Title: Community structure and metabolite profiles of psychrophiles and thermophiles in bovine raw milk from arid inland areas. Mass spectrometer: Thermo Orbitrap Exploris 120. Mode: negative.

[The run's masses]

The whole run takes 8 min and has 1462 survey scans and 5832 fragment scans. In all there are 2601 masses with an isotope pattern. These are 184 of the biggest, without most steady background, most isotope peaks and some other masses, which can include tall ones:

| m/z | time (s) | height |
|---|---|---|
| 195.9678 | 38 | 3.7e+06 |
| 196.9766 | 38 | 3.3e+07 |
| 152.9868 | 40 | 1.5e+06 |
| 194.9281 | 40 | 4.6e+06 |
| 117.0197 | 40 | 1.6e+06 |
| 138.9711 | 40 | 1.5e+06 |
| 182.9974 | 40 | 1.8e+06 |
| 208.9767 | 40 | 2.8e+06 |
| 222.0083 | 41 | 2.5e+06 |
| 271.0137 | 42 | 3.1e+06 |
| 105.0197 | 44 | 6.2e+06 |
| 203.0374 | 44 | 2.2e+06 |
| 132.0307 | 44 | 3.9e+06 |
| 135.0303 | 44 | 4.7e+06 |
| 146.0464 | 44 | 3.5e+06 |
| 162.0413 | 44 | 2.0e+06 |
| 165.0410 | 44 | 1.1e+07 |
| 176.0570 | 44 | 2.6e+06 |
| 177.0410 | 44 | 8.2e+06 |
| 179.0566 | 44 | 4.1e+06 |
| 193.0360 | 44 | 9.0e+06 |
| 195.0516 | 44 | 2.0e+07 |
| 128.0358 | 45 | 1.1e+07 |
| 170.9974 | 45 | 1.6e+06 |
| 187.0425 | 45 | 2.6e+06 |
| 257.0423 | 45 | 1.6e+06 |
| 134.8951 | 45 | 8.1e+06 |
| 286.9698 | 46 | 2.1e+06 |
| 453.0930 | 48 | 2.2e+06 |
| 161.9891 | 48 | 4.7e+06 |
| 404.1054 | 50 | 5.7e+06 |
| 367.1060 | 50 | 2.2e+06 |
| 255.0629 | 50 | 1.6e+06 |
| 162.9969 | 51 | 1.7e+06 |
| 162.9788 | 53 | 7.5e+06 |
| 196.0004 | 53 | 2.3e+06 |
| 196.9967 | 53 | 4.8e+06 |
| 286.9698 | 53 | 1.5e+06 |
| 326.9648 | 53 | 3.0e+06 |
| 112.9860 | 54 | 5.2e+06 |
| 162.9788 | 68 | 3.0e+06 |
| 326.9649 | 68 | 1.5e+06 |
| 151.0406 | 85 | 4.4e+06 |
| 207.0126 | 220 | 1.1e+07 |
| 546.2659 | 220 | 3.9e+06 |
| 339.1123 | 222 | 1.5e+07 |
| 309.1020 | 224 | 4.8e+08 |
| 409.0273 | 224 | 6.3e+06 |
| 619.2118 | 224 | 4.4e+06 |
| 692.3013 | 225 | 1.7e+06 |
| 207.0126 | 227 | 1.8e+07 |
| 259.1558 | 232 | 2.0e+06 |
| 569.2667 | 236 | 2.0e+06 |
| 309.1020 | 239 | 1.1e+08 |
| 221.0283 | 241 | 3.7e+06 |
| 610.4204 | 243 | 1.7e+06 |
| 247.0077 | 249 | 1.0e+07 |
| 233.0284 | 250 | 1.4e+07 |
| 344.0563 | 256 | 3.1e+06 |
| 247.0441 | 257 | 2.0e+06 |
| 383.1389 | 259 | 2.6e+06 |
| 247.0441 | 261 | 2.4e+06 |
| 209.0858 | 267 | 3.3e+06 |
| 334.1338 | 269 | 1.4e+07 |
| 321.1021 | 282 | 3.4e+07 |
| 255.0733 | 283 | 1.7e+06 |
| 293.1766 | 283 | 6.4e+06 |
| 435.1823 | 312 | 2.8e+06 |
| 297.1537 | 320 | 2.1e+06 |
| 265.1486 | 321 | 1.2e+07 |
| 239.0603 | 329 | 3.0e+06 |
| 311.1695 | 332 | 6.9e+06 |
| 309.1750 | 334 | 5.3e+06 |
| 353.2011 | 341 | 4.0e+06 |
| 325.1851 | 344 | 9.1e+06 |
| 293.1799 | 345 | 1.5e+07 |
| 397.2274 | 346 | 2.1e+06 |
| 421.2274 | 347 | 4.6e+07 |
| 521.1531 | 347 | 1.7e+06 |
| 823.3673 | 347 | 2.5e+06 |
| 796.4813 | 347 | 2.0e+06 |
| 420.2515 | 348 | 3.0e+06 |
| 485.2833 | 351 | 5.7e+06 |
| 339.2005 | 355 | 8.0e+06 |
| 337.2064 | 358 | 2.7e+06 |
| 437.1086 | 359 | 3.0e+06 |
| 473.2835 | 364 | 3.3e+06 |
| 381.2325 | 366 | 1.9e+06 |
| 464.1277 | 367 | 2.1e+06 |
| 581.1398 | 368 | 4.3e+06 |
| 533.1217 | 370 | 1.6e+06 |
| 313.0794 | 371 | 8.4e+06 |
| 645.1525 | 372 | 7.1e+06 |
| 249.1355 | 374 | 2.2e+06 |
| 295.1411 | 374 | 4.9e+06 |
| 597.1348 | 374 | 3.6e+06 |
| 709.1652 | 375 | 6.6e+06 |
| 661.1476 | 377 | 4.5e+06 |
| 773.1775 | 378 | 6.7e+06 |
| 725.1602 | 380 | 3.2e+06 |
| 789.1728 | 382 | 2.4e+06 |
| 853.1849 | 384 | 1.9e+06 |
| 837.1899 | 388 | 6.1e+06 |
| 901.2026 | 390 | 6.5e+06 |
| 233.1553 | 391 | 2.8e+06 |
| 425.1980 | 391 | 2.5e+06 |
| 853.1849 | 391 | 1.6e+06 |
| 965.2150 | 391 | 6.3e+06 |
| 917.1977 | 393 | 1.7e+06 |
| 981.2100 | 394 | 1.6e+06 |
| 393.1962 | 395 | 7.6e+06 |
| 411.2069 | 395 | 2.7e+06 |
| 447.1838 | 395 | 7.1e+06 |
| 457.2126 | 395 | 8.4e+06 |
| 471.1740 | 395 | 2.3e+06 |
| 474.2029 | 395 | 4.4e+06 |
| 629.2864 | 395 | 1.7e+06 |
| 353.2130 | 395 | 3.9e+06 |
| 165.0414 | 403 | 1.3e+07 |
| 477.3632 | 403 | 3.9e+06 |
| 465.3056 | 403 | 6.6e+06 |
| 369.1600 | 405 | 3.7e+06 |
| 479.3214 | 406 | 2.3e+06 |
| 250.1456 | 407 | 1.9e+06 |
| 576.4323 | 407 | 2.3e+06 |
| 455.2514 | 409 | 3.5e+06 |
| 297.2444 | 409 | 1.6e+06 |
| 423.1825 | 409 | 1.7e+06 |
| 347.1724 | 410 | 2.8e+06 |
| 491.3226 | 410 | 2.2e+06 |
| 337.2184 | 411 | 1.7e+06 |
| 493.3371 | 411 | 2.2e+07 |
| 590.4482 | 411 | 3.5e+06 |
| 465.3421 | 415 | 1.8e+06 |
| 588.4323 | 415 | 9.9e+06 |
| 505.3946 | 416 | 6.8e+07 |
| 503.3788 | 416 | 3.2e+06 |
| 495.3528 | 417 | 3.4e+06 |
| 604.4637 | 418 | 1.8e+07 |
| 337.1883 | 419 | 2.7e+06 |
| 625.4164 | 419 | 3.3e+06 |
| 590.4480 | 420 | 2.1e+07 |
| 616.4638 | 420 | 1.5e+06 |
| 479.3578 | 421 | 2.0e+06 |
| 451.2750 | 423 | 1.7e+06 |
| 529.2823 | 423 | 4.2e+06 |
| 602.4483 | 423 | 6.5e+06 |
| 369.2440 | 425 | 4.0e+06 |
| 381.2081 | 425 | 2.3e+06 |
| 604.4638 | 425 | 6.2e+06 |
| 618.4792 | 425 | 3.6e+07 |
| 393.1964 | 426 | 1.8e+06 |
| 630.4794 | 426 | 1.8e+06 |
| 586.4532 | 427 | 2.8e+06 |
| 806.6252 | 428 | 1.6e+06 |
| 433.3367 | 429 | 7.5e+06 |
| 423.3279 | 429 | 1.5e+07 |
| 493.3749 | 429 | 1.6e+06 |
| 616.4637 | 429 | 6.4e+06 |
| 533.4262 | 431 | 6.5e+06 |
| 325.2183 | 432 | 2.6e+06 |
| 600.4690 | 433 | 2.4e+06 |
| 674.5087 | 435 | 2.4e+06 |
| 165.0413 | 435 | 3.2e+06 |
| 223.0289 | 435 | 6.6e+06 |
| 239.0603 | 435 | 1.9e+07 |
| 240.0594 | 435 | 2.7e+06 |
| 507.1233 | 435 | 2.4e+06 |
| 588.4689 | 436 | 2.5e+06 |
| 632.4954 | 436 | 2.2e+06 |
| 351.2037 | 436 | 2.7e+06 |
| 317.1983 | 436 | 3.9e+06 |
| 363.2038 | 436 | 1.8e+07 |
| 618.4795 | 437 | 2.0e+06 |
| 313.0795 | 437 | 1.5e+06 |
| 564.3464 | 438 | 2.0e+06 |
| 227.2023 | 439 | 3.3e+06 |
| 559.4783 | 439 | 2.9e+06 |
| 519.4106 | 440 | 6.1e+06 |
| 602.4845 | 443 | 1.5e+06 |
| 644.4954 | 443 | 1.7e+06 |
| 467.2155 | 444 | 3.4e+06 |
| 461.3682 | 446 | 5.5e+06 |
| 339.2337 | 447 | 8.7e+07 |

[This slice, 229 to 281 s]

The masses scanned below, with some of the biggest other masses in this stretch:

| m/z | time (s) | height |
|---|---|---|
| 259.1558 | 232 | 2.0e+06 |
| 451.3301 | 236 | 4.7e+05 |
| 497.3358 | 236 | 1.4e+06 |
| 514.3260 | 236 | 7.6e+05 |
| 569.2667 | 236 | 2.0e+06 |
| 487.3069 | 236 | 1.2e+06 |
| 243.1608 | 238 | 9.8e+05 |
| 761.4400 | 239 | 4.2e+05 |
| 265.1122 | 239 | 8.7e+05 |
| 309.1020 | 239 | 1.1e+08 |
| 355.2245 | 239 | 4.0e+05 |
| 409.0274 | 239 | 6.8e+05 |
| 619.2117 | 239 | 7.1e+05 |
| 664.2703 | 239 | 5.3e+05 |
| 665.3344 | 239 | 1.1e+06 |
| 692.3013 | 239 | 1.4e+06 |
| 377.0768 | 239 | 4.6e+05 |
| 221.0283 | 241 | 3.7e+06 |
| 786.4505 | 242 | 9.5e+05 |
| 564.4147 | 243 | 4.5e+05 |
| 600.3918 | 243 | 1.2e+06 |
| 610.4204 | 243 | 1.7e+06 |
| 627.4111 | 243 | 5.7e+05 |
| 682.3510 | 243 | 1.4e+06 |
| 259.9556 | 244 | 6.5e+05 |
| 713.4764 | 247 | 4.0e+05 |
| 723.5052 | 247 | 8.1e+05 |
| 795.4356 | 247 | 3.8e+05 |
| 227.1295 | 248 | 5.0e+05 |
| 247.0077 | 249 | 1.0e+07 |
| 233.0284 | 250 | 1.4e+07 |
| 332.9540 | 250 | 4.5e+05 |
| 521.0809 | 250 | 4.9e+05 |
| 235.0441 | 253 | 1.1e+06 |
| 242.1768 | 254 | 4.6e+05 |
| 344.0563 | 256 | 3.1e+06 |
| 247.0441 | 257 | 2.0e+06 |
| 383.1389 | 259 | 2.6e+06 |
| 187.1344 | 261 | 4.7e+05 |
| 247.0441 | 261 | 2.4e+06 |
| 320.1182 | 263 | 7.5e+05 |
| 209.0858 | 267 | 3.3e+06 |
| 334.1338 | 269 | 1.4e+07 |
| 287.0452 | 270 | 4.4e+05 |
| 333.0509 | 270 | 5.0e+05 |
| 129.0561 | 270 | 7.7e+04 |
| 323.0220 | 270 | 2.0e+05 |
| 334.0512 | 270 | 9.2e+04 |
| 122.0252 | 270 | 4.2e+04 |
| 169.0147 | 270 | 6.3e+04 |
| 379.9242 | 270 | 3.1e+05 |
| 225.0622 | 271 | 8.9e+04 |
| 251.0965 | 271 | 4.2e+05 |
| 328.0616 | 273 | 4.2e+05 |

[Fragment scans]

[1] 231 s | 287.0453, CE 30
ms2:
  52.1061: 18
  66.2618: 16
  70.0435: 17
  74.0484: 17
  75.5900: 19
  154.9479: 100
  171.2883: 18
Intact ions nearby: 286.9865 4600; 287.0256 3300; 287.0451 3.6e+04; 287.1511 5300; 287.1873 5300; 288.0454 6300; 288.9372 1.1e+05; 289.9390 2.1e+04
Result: Likely inorganic or metal-containing ion. This scan alone may not settle the call.

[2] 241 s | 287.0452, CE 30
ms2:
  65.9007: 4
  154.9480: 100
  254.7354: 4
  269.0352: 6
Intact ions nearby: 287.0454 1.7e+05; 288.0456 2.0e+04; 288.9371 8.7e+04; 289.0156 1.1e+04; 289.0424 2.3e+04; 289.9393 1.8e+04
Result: Likely inorganic or metal-containing ion.

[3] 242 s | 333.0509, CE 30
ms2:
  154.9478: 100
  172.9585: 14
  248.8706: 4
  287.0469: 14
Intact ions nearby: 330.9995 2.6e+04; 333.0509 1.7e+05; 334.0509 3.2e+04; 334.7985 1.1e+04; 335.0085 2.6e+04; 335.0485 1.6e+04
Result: Likely inorganic or metal-containing ion.

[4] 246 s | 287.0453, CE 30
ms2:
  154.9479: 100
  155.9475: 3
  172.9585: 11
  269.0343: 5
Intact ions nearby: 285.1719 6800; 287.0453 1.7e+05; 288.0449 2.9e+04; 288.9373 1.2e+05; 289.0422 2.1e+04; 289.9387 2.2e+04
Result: Likely inorganic or metal-containing ion.

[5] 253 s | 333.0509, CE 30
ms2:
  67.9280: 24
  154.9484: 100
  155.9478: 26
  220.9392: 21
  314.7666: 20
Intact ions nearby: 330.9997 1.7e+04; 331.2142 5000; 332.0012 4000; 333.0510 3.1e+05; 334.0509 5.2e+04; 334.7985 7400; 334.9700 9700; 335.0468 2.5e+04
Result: Likely inorganic or metal-containing ion.

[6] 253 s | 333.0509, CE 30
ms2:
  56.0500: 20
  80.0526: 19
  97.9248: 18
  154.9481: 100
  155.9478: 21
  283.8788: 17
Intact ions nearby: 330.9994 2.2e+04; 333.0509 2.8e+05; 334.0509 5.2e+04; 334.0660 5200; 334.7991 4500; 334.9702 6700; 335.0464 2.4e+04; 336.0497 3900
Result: Likely inorganic or metal-containing ion.

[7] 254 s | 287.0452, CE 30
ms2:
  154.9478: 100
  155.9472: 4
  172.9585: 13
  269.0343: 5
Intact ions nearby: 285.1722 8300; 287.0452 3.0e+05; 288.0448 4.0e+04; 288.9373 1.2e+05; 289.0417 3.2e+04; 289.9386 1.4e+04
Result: Likely inorganic or metal-containing ion.

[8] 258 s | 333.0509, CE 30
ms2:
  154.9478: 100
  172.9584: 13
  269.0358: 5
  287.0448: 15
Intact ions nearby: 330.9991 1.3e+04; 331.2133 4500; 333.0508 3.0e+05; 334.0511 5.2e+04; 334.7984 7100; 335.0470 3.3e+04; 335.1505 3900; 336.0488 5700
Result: Likely inorganic or metal-containing ion.

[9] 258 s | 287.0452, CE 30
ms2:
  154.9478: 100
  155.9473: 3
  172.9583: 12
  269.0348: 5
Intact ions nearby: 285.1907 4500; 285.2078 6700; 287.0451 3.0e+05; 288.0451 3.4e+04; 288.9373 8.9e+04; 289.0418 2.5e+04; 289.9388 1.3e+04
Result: Likely inorganic or metal-containing ion.

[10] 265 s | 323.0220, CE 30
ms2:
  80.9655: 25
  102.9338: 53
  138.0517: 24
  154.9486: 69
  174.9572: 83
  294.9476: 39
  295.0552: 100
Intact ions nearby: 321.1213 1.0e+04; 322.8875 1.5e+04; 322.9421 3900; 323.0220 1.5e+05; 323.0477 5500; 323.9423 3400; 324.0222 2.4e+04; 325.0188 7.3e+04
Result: Likely inorganic or metal-containing ion.

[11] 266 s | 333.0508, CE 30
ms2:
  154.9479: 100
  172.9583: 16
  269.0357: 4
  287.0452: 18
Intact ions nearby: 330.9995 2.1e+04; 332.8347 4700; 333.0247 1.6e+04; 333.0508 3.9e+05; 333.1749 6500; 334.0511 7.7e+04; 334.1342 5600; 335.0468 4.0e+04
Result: Likely inorganic or metal-containing ion.

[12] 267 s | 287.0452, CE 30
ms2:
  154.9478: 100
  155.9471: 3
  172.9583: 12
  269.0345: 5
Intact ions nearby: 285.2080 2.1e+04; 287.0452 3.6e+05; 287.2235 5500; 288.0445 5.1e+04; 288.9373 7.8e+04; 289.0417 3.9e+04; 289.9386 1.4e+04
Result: Likely inorganic or metal-containing ion.

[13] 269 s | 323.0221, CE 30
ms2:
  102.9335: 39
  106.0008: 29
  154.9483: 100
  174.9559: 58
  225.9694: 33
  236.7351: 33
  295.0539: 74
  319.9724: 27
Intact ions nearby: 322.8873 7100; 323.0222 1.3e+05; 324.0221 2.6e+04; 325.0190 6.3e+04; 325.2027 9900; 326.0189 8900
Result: Likely inorganic or metal-containing ion.

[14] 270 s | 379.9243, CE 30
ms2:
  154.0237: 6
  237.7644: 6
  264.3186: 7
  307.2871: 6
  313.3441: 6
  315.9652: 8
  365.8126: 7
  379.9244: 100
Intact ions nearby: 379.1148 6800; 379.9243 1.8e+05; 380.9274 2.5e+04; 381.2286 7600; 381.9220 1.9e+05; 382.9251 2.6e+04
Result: Ion formula probably C14H7BrNO5S-.

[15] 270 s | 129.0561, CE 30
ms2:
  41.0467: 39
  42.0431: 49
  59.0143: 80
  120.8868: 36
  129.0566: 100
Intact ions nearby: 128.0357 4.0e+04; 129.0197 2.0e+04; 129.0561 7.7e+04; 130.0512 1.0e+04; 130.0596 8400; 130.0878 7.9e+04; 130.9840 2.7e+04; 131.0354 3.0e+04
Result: The ion is C6H9O3-.

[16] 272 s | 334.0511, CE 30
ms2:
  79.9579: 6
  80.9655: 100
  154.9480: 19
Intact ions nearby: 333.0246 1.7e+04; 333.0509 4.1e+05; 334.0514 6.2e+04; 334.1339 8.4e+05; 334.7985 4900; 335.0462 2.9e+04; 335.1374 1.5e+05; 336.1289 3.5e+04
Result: The ion is C14H12N3O5S-.

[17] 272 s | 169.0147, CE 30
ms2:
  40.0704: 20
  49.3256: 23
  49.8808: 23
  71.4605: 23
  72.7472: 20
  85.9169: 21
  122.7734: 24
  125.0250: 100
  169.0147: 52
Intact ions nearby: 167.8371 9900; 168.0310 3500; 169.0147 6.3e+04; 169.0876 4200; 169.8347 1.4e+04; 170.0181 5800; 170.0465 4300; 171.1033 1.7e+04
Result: Mass differences fit CO2 to 125.0250. The ion is C7H5O5-. This scan alone may not settle the call. Some main peaks are unassigned, so the spectrum may be mixed.

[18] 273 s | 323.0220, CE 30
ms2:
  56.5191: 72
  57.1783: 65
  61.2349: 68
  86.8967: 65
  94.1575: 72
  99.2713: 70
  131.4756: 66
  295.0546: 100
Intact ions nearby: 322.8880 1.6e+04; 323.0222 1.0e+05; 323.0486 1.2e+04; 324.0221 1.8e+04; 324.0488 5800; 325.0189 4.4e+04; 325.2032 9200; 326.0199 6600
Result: Likely inorganic or metal-containing ion. This scan alone may not settle the call.

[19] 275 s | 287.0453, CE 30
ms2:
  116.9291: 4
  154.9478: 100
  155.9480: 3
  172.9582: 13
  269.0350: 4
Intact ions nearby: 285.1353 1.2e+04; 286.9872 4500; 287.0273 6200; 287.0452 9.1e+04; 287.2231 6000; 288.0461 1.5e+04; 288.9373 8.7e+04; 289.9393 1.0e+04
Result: Likely inorganic or metal-containing ion.

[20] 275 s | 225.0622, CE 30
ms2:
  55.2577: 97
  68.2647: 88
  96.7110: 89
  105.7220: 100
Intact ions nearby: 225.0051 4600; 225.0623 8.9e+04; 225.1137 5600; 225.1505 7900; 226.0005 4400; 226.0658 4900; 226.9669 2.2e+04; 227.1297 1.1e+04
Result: The ion is C7H13O8-. This scan alone may not settle the call. Some main peaks are unassigned, so the spectrum may be mixed.

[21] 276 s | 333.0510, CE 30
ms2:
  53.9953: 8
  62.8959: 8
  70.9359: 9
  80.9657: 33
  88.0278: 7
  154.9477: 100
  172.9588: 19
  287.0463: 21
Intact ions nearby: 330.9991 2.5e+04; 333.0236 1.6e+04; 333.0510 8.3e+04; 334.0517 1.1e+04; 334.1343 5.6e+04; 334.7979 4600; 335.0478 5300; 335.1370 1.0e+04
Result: Likely inorganic or metal-containing ion.

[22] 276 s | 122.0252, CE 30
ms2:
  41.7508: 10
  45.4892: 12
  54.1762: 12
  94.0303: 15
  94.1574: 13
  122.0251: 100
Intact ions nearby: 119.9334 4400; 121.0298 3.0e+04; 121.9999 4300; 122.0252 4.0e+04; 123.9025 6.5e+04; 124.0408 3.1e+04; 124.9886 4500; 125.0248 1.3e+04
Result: Mass differences fit CO to 94.0303. The ion is C6H4NO2-. This scan alone may not settle the call.

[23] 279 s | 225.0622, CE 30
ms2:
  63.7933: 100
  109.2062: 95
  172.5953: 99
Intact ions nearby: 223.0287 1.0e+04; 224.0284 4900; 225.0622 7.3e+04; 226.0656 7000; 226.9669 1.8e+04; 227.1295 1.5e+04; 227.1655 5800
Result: The ion is C7H13O8-. This scan alone may not settle the call. Some main peaks are unassigned, so the spectrum may be mixed.

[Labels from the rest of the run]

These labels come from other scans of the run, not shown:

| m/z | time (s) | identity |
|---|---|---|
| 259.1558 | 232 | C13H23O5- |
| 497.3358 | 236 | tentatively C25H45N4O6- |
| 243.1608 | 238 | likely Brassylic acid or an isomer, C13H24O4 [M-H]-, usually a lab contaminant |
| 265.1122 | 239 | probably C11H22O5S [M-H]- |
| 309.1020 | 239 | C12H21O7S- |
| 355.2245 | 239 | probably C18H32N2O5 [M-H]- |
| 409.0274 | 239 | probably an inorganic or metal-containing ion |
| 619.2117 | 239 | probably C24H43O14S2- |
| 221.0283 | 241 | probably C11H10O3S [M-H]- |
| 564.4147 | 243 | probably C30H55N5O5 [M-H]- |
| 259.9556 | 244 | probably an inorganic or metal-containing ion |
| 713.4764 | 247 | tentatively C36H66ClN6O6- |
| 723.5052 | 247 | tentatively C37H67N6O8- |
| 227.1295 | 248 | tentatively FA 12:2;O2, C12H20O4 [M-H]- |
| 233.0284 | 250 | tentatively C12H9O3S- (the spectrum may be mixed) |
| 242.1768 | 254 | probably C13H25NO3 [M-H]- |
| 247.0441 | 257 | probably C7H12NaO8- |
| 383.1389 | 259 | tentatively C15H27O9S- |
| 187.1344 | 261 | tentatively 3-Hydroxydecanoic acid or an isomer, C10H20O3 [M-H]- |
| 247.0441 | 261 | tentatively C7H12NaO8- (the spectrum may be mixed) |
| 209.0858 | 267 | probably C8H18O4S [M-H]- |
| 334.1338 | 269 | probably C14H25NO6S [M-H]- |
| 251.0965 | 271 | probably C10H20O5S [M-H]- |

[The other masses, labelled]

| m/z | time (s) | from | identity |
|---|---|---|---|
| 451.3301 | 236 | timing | probably [M-H]- of the molecule that gives 497.3358 (tentatively C24H44N4O4) |
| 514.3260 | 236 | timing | probably [M+NO3]- of the molecule that gives 497.3358 (tentatively C24H44N4O4) |
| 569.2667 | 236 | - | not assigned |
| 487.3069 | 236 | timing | probably [M+Cl]- of the molecule that gives 497.3358 (tentatively C24H44N4O4) |
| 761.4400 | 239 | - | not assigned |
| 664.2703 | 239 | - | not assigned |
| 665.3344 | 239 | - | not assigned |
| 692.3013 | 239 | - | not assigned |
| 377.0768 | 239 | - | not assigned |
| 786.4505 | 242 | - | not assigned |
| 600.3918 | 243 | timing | probably [M+Cl]- of the molecule that gives 564.4147 (C30H55N5O5) |
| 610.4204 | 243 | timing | probably [M+HCOO]- of the molecule that gives 564.4147 (C30H55N5O5) |
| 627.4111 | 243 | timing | probably [M+NO3]- of the molecule that gives 564.4147 (C30H55N5O5) |
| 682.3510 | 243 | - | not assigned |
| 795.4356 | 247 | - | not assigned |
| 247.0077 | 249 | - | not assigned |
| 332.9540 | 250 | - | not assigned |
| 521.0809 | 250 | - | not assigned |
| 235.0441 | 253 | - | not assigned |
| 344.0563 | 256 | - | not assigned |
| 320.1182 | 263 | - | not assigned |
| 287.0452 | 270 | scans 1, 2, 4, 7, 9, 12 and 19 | probably an inorganic or metal-containing ion |
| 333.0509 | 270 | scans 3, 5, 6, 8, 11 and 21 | probably an inorganic or metal-containing ion |
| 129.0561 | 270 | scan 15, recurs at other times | probably C6H9O3- (perhaps background, or a peak's tail) |
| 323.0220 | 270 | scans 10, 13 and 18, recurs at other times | probably an inorganic or metal-containing ion (perhaps background, or a peak's tail) |
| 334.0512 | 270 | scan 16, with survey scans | probably an isotope peak of 333.0509, and not the ion that its scan alone suggests |
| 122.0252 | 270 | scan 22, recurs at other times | probably C6H4NO2- (perhaps background, or a peak's tail) |
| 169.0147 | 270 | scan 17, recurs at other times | probably C7H5O5- (the spectrum may be mixed) (perhaps background, or a peak's tail) |
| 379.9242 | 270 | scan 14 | tentatively C14H7BrNO5S- |
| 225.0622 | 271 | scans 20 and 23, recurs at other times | probably C7H13O8- (the spectrum may be mixed) (perhaps background, or a peak's tail) |
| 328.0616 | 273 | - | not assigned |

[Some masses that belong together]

- At 236 s, 4 masses probably come from one molecule, C24H44N4O4: 497.3358 [M+HCOO]-, 451.3301 [M-H]-, 487.3069 [M+Cl]- and 514.3260 [M+NO3]-.
- At 243 s, 4 masses probably come from one molecule, C30H55N5O5: 564.4147 [M-H]-, 610.4204 [M+HCOO]-, 600.3918 [M+Cl]- and 627.4111 [M+NO3]-.